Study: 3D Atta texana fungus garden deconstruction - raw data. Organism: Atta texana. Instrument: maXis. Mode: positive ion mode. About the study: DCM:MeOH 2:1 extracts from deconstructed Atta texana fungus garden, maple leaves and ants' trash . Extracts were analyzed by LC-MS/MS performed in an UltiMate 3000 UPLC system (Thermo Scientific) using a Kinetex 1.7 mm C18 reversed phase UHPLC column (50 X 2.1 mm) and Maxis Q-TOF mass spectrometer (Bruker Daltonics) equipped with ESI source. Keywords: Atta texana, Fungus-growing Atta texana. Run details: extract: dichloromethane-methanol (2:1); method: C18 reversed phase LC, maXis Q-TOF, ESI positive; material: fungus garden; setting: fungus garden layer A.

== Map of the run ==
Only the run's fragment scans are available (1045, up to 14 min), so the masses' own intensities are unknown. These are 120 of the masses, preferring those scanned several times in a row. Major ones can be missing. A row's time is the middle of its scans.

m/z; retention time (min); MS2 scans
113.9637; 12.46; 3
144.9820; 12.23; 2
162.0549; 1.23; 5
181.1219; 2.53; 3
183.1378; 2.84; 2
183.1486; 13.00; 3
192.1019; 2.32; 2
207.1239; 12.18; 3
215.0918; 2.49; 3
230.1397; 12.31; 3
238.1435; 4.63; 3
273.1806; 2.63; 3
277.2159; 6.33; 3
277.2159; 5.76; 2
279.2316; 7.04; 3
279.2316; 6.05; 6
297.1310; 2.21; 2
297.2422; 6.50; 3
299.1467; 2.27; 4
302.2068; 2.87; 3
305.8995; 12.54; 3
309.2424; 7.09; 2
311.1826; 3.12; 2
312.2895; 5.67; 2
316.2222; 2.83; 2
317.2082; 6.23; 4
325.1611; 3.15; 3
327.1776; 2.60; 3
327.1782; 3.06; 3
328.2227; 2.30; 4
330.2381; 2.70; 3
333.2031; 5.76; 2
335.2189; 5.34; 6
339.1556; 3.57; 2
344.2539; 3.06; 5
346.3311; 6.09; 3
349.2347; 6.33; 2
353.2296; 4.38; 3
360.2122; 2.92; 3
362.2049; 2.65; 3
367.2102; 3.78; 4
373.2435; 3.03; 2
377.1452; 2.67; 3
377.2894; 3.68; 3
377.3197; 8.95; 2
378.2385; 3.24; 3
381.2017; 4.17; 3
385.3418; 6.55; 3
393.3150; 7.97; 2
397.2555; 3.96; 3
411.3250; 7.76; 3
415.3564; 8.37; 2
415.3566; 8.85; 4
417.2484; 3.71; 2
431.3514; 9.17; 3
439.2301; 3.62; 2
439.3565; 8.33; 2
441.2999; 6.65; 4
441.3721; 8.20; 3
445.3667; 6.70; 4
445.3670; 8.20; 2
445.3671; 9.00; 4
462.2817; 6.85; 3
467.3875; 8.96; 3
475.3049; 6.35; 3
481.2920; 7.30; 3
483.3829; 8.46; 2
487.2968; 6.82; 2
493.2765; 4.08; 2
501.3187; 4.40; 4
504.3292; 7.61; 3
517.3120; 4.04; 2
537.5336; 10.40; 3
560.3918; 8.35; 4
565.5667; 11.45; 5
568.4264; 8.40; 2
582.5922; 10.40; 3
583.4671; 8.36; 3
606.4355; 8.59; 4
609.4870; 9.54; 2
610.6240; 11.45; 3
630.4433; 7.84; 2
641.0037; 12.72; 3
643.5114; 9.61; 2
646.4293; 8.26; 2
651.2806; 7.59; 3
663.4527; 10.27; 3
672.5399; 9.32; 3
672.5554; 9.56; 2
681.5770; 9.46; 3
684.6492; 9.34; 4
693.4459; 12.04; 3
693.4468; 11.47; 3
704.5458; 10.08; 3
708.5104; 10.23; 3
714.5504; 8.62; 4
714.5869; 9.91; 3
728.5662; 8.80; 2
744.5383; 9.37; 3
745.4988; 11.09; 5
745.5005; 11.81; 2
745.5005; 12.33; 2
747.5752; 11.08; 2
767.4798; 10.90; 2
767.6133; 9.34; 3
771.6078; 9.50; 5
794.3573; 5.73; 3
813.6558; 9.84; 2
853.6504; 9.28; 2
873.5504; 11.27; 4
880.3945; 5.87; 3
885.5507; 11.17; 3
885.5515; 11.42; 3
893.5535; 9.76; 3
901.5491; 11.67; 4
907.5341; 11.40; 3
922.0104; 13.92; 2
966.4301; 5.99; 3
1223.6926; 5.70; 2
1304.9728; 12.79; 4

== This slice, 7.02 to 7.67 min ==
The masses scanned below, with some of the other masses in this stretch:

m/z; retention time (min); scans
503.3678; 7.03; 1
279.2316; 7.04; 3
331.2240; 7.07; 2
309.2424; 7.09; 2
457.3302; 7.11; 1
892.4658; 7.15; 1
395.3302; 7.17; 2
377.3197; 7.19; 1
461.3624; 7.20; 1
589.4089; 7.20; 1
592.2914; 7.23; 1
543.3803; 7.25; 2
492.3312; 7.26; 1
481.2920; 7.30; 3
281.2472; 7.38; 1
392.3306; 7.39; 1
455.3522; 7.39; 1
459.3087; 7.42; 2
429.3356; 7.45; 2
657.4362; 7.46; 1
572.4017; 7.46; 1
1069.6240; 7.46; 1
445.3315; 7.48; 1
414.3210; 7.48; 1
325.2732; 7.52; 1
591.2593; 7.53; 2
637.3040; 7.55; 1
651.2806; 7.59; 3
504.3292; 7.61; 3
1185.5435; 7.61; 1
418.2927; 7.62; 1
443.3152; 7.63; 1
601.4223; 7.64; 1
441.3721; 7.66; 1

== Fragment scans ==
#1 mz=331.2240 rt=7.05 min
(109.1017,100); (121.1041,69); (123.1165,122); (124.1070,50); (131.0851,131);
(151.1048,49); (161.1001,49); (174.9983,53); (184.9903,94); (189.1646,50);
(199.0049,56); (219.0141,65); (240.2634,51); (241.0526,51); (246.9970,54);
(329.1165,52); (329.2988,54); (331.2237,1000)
Composition C19H32NaO3+; not identified further. This ion alone may not settle the call.

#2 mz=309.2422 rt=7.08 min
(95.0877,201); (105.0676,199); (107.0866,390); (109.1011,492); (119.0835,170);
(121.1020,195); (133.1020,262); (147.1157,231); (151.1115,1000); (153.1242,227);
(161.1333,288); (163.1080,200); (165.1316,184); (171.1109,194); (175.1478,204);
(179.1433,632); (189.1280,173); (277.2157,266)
Composition C19H33O3+; not identified further.
Peak formulas, by exact mass:
- 277.2157 C18H29O2+ loss of CH4O
- 179.1433 C12H19O+
- 175.1478 C13H19+
- 161.1333 C12H17+
- 151.1115 C10H15O+
- 133.1020 C10H13+
- 121.1020 C9H13+
- 109.1011 C8H13+

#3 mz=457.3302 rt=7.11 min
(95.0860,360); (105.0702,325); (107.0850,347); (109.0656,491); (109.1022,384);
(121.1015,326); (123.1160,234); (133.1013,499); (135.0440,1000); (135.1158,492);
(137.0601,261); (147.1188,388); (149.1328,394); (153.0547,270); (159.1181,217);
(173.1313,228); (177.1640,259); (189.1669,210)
Composition C29H45O4+; not identified further. This scan alone may not settle the call.
Peak formulas, by exact mass:
- 177.1640 C13H21+
- 173.1313 C13H17+
- 153.0547 C8H9O3+
- 149.1328 C11H17+
- 137.0601 C8H9O2+
- 135.1158 C10H15+
- 135.0440 C8H7O2+
- 133.1013 C10H13+
- 123.1160 C9H15+
- 121.1015 C9H13+
- 109.0656 C7H9O+
- 107.0850 C8H11+
- 105.0702 C8H9+
- 95.0860 C7H11+

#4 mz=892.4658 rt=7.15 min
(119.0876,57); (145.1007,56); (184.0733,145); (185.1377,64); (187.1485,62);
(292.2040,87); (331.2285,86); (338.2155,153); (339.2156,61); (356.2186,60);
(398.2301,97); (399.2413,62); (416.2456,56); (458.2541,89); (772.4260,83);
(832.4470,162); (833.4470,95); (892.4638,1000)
Neutral losses: C2H4O2 to 832.4470. Low-mass fragments fit 145.1007 C11H13+.

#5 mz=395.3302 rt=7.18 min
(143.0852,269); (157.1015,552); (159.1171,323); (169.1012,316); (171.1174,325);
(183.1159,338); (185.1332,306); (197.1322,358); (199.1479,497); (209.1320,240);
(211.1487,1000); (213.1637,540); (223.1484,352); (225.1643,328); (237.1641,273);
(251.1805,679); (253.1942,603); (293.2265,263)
Composition C28H43O+; not identified further. Class: Steroids and steroid derivatives.
Peak formulas, by exact mass:
- 293.2265 C22H29+
- 253.1942 C19H25+
- 251.1805 C19H23+
- 237.1641 C18H21+
- 225.1643 C17H21+
- 223.1484 C17H19+
- 213.1637 C16H21+
- 211.1487 C16H19+
- 209.1320 C16H17+
- 199.1479 C15H19+
- 197.1322 C15H17+
- 185.1332 C14H17+
- 183.1159 C14H15+
- 171.1174 C13H15+
- 169.1012 C13H13+
- 159.1171 C12H15+
- 157.1015 C12H13+
- 143.0852 C11H11+
Possible structures (probability):
- Cerevisterol, CC(C)C(C)C=CC(C)C1CCC2C3=CC(O)C4(O)CC(O)CCC4(C)C3CCC21C as [M+H-2H2O]+ 0.16
- ergosta-5,7,22,24(28)-tetraen-3beta-ol, C=C(C=CC(C)C1CCC2C3=CC=C4CC(O)CCC4(C)C3CCC21C)C(C)C as [M+H]+ 0.14
- 2beta,3beta,12alpha-trihydroxyergosta-7,22-diene, CC(C)C(C)C=CC(C)C1CCC2C3=CCC4CC(O)C(O)CC4(C)C3CC(O)C21C as [M+H-2H2O]+ 0.06
- none of these 0.64

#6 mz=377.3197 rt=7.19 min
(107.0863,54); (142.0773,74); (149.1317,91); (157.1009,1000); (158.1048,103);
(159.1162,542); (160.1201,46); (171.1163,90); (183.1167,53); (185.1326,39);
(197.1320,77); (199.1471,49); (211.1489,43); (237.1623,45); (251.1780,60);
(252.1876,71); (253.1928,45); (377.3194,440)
Tentative composition C28H41+.
Peak formulas, by exact mass:
- 377.3194 precursor
- 251.1780 C19H23+
- 211.1489 C16H19+
- 199.1471 C15H19+
- 197.1320 C15H17+
- 183.1167 C14H15+
- 171.1163 C13H15+
- 159.1162 C12H15+
- 157.1009 C12H13+
- 149.1317 C11H17+
- 107.0863 C8H11+

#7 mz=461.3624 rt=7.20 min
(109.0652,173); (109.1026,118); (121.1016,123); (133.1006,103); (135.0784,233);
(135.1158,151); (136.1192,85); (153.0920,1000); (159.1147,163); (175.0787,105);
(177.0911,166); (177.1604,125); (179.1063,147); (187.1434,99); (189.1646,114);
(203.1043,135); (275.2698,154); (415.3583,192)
Tentative composition C29H49O4+.

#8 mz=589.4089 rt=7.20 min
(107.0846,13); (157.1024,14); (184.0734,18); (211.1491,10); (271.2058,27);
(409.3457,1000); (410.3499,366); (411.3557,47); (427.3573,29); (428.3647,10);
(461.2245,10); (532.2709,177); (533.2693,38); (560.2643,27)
Tentative composition C35H57O7+.
Peak formulas, by exact mass:
- 409.3457 C29H45O+

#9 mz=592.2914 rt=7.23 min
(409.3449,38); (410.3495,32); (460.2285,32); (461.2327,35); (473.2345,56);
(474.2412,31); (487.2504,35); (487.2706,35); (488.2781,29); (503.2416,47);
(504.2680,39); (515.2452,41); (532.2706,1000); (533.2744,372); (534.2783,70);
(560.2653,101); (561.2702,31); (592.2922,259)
Likely formula C35H37N5O4 ([M+H]+, ion C35H38N5O4+).
Peak formulas, by exact mass:
- 592.2922 precursor
- 560.2653 C34H34N5O3+ loss of CH4O
- 532.2706 C33H34N5O2+ loss of C2H4O2
- 515.2452 C33H31N4O2+ loss of C2H7NO2
- 503.2416 C32H31N4O2+ loss of C3H7NO2

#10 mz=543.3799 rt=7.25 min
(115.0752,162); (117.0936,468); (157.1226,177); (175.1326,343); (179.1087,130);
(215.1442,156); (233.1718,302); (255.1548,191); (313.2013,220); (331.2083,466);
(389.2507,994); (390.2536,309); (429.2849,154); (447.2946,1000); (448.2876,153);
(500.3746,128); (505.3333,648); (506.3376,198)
Neutral losses: HNCO to 500.3746. Low-mass fragments fit 157.1226 C9H17O2+.

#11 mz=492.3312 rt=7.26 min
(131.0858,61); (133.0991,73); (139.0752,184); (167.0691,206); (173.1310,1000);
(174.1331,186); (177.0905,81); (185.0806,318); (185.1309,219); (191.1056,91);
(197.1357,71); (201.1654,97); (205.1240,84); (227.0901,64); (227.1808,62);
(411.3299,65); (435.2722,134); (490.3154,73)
Tentative composition C28H46NO6+.

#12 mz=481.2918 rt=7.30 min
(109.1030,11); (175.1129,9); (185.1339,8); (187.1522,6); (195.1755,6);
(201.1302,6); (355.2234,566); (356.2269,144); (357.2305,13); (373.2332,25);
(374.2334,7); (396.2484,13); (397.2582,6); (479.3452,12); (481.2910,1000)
Likely formula C28H42O5 ([M+Na]+, ion C28H42NaO5+).
Peak formulas, by exact mass:
- 481.2910 precursor
- 373.2332 C21H34NaO4+
- 355.2234 C21H32NaO3+

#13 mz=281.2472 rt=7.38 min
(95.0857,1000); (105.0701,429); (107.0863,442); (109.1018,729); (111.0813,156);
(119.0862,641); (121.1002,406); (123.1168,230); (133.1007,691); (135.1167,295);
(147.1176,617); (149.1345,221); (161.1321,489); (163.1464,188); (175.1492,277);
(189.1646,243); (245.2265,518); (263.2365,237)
Composition C18H33O2+; not identified further. This scan alone may not settle the call.
Peak formulas, by exact mass:
- 263.2365 C18H31O+ loss of H2O
- 245.2265 C18H29+ loss of 2 H2O
- 147.1176 C11H15+
- 135.1167 C10H15+
- 133.1007 C10H13+
- 123.1168 C9H15+
- 121.1002 C9H13+
- 119.0862 C9H11+
- 111.0813 C7H11O+
- 109.1018 C8H13+
- 107.0863 C8H11+
- 105.0701 C8H9+
- 95.0857 C7H11+

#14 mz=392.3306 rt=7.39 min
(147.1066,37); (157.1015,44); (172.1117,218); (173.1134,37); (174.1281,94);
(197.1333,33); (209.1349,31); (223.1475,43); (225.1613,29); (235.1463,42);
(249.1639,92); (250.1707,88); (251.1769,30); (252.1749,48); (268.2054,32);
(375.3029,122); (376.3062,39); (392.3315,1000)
Tentative composition C28H42N+.
Peak formulas, by exact mass:
- 392.3315 precursor
- 375.3029 C28H39+ loss of NH3
- 268.2054 C19H26N+
- 252.1749 C18H22N+
- 250.1707 C19H22+•
- 249.1639 C19H21+
- 223.1475 C17H19+
- 197.1333 C15H17+
- 174.1281 C12H16N+
- 172.1117 C12H14N+
- 157.1015 C12H13+

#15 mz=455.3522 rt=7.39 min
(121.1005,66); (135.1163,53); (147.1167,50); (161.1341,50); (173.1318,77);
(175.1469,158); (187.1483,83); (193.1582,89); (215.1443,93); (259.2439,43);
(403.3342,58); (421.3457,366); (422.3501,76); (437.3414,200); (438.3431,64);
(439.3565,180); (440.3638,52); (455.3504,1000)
Composition C30H47O3+; not identified further.

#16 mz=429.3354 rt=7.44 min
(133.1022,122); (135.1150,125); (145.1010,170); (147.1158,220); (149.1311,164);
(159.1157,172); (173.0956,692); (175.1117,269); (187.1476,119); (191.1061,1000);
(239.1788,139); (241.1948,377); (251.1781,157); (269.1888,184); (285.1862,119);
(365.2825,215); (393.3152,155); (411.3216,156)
Likely formula C28H44O3 ([M+H]+, ion C28H45O3+).
Peak formulas, by exact mass:
- 393.3152 C28H41O+ loss of 2 H2O
- 365.2825 C26H37O+
- 269.1888 C19H25O+
- 241.1948 C18H25+
- 239.1788 C18H23+
- 191.1061 C12H15O2+
- 187.1476 C14H19+
- 175.1117 C12H15O+
- 173.0956 C12H13O+
- 147.1158 C11H15+
- 145.1010 C11H13+
Possible structures for C28H44O3 [M+H]+ (probability):
- Ergosterol peroxide, CC(C)C(C)C=CC(C)C1CCC2C1(C)CCC1C23C=CC2(CC(O)CCC12C)OO3 0.24
- 3beta,5alpha-dihydroxyergosta-7,22-dien-6-one, CC(C)C(C)C=CC(C)C1CCC2C3=CC(=O)C4(O)CC(O)CCC4(C)C3CCC21C 0.22
- Ananstrep C, CC(C)C(C)C=CC(C)C1CCC2C3=C(CCC21C)C1(C)CCC(O)CC12OC2C3O 0.07
- none of these 0.47

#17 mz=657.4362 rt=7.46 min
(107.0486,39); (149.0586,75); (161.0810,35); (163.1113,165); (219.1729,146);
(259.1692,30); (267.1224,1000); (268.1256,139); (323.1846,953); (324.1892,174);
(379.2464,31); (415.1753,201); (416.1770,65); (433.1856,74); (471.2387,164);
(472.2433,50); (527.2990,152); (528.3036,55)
Tentatively CC(C)(C)c1cc(CCC(=O)OCC(CO)(CO)COC(=O)CCc2cc(C(C)(C)C)c(O)c(C(C)(C)C)c2)cc(C(C)(C)C)c1O (C39H60O8, [M+H]+).
Peak formulas, by exact mass:
- 527.2990 C31H43O7+
- 471.2387 C27H35O7+
- 433.1856 C23H29O8+
- 415.1753 C23H27O7+
- 323.1846 C18H27O5+
- 267.1224 C14H19O5+
- 163.1113 C11H15O+
- 149.0586 C9H9O2+
Possible structures for C39H60O8 [M+H]+ (probability):
- CC(C)(C)c1cc(CCC(=O)OCC(CO)(CO)COC(=O)CCc2cc(C(C)(C)C)c(O)c(C(C)(C)C)c2)cc(C(C)(C)C)c1O 0.65
- CC(C)(C)c1cc(CCC(=O)OCC(C)(COC(=O)CCc2cc(C(C)(C)C)c(O)c(C(C)(C)C)c2)C(O)O)cc(C(C)(C)C)c1O 0.07
- none of these 0.28

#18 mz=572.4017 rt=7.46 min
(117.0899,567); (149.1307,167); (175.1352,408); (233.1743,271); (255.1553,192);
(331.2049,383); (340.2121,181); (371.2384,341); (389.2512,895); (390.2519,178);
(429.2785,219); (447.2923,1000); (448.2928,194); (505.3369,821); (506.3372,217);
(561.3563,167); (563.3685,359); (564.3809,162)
No annotation.

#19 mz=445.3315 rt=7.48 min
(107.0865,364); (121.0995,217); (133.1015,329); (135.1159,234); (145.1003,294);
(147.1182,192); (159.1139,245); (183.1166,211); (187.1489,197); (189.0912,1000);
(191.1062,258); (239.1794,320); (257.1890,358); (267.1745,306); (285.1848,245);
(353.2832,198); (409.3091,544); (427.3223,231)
Likely formula C28H44O4 ([M+H]+, ion C28H45O4+).
Peak formulas, by exact mass:
- 427.3223 C28H43O3+ loss of H2O
- 409.3091 C28H41O2+ loss of 2 H2O
- 353.2832 C25H37O+ loss of C3H8O3
- 285.1848 C19H25O2+
- 257.1890 C18H25O+
- 239.1794 C18H23+
- 191.1062 C12H15O2+
- 189.0912 C12H13O2+
- 187.1489 C14H19+
- 183.1166 C14H15+
- 145.1003 C11H13+
- 135.1159 C10H15+
- 133.1015 C10H13+

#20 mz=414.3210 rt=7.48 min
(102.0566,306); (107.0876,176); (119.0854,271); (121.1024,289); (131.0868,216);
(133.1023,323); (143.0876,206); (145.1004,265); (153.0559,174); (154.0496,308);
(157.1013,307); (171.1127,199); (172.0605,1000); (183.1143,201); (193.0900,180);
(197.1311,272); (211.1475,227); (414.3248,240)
Tentative composition C23H44NO5+.

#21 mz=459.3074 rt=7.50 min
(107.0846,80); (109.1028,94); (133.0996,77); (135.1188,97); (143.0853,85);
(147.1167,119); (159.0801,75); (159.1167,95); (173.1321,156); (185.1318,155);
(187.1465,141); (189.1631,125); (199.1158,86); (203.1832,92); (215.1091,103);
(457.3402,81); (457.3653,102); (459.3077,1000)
Tentative composition C28H43O5+. This scan alone may not settle the call.

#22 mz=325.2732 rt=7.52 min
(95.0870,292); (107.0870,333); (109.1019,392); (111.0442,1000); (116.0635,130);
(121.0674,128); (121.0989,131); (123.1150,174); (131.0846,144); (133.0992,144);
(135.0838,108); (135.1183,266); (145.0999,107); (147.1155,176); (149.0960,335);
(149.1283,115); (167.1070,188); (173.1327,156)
Tentative composition C20H37O3+.
Peak formulas, by exact mass:
- 173.1327 C13H17+
- 167.1070 C10H15O2+
- 149.0960 C10H13O+
- 131.0846 C10H11+
- 111.0442 C6H7O2+
- 109.1019 C8H13+

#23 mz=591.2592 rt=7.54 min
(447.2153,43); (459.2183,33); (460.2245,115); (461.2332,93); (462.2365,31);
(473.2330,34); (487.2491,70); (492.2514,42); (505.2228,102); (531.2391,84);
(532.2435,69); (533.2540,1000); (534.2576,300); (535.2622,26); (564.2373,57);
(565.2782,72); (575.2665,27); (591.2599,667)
Tentative composition C35H35N4O5+. This ion alone may not settle the call.
Peak formulas, by exact mass:
- 591.2599 precursor
- 533.2540 C33H33N4O3+ loss of C2H2O2
- 531.2391 C33H31N4O3+ loss of C2H4O2
- 505.2228 C31H29N4O3+ loss of C4H6O2

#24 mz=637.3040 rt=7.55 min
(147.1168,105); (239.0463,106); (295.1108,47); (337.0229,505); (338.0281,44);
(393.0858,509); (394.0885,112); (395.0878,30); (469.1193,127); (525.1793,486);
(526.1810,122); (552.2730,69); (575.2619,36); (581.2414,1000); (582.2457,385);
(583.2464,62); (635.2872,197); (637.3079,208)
Tentative composition C33H51O8P2+.
Peak formulas, by exact mass:
- 637.3079 precursor
- 581.2414 C29H43O8P2+ loss of C4H8
- 525.1793 C25H35O8P2+
- 469.1193 C21H27O8P2+
- 393.0858 C15H23O8P2+
- 337.0229 C11H15O8P2+
- 295.1108 C22H15O+
- 239.0463 C11H12O4P+
- 147.1168 C11H15+
Possible structures for C33H50O8P2 [M+H]+ (probability):
- CC(C)(C)c1ccc(OP2(=O)OCC3(CO2)COP(=O)(Oc2ccc(C(C)(C)C)cc2C(C)(C)C)OC3)c(C(C)(C)C)c1 0.47
- none of these 0.53

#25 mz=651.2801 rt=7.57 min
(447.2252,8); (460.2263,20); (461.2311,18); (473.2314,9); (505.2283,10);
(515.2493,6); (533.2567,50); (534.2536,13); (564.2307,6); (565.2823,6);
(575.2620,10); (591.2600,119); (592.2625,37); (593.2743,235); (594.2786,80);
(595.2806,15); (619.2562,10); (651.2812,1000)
Tentative composition C37H39N4O7+. This scan alone may not settle the call.
Peak formulas, by exact mass:
- 651.2812 precursor
- 619.2562 C36H35N4O6+ loss of CH4O
- 593.2743 C35H37N4O5+ loss of C2H2O2
- 591.2600 C35H35N4O5+ loss of C2H4O2
- 533.2567 C33H33N4O3+
- 505.2283 C36H29N2O+
- 460.2263 C32H30NO2+

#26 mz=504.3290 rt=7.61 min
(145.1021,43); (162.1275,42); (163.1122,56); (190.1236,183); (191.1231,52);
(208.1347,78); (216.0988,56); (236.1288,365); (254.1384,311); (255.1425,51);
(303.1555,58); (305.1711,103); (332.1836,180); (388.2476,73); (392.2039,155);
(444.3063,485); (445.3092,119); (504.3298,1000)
Tentative composition C27H47NNaO6+.
Peak formulas, by exact mass:
- 504.3298 precursor
- 444.3063 C25H43NNaO4+ loss of C2H4O2
- 392.2039 C19H31NNaO6+
- 332.1836 C17H27NNaO4+
- 305.1711 C16H26NaO4+
- 303.1555 C16H24NaO4+
- 254.1384 C13H20NO4+
- 236.1288 C13H18NO3+
- 216.0988 C11H15NNaO2+
- 163.1122 C11H15O+
- 162.1275 C11H16N+

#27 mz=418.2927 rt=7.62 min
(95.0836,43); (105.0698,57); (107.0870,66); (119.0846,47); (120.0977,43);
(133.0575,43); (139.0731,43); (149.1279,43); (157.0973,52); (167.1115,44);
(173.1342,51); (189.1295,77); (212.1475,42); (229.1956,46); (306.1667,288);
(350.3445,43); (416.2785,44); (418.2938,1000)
Low-mass fragments fit 157.0973 C7H13N2O2+, 149.1279 C6H17N2O2+, 119.0846 C9H11+, 105.0698 C8H9+.

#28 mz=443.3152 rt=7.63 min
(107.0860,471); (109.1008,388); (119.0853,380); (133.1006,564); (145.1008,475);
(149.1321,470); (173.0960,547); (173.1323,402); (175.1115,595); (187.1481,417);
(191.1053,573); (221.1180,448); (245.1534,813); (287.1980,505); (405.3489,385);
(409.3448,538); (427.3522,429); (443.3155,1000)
Tentative composition C28H43O4+.
Peak formulas, by exact mass:
- 443.3155 precursor
- 245.1534 C16H21O2+
- 221.1180 C13H17O3+
- 187.1481 C14H19+
- 175.1115 C12H15O+
- 173.1323 C13H17+
- 173.0960 C12H13O+
- 149.1321 C11H17+
- 145.1008 C11H13+
- 133.1006 C10H13+
- 119.0853 C9H11+
- 109.1008 C8H13+
- 107.0860 C8H11+

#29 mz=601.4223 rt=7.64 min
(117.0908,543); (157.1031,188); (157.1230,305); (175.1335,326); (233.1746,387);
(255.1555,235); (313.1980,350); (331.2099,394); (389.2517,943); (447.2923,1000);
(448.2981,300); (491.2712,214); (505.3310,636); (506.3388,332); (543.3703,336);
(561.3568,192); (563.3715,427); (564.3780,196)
Tentative composition C40H57O4+. This scan alone may not settle the call.

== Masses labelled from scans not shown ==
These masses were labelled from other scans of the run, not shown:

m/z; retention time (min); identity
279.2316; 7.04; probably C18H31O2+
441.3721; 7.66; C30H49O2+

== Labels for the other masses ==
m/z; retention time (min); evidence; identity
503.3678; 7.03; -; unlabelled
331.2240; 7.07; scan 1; probably C19H32NaO3+
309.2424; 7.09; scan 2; C19H33O3+
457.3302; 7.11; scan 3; probably C29H45O4+
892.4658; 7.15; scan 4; unlabelled
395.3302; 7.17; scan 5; C28H43O+
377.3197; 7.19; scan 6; tentatively C28H41+
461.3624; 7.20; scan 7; tentatively C29H49O4+
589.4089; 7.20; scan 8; tentatively C35H57O7+
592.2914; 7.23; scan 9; probably C35H37N5O4 [M+H]+
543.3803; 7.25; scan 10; unlabelled
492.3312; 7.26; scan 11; tentatively C28H46NO6+
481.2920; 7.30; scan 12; probably C28H42O5 [M+Na]+
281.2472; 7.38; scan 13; probably C18H33O2+
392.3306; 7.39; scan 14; tentatively C28H42N+
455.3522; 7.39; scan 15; probably C30H47O3+
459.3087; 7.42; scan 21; tentatively C28H43O5+
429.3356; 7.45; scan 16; probably C28H44O3 [M+H]+
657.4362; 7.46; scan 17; tentatively CC(C)(C)c1cc(CCC(=O)OCC(CO)(CO)COC(=O)CCc2cc(C(C)(C)C)c(O)c(C(C)(C)C)c2)cc(C(C)(C)C)c1O, C39H60O8 [M+H]+, usually a lab contaminant
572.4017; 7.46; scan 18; unlabelled
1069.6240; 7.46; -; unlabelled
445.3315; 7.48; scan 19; probably C28H44O4 [M+H]+
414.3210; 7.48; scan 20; tentatively C23H44NO5+
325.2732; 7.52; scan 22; tentatively C20H37O3+
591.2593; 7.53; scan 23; tentatively C35H35N4O5+
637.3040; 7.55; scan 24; tentatively C33H51O8P2+
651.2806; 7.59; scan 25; tentatively C37H39N4O7+
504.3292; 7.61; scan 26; tentatively C27H47NNaO6+
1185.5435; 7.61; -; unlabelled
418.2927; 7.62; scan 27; unlabelled
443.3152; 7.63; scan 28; tentatively C28H43O4+
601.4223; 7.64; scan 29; tentatively C40H57O4+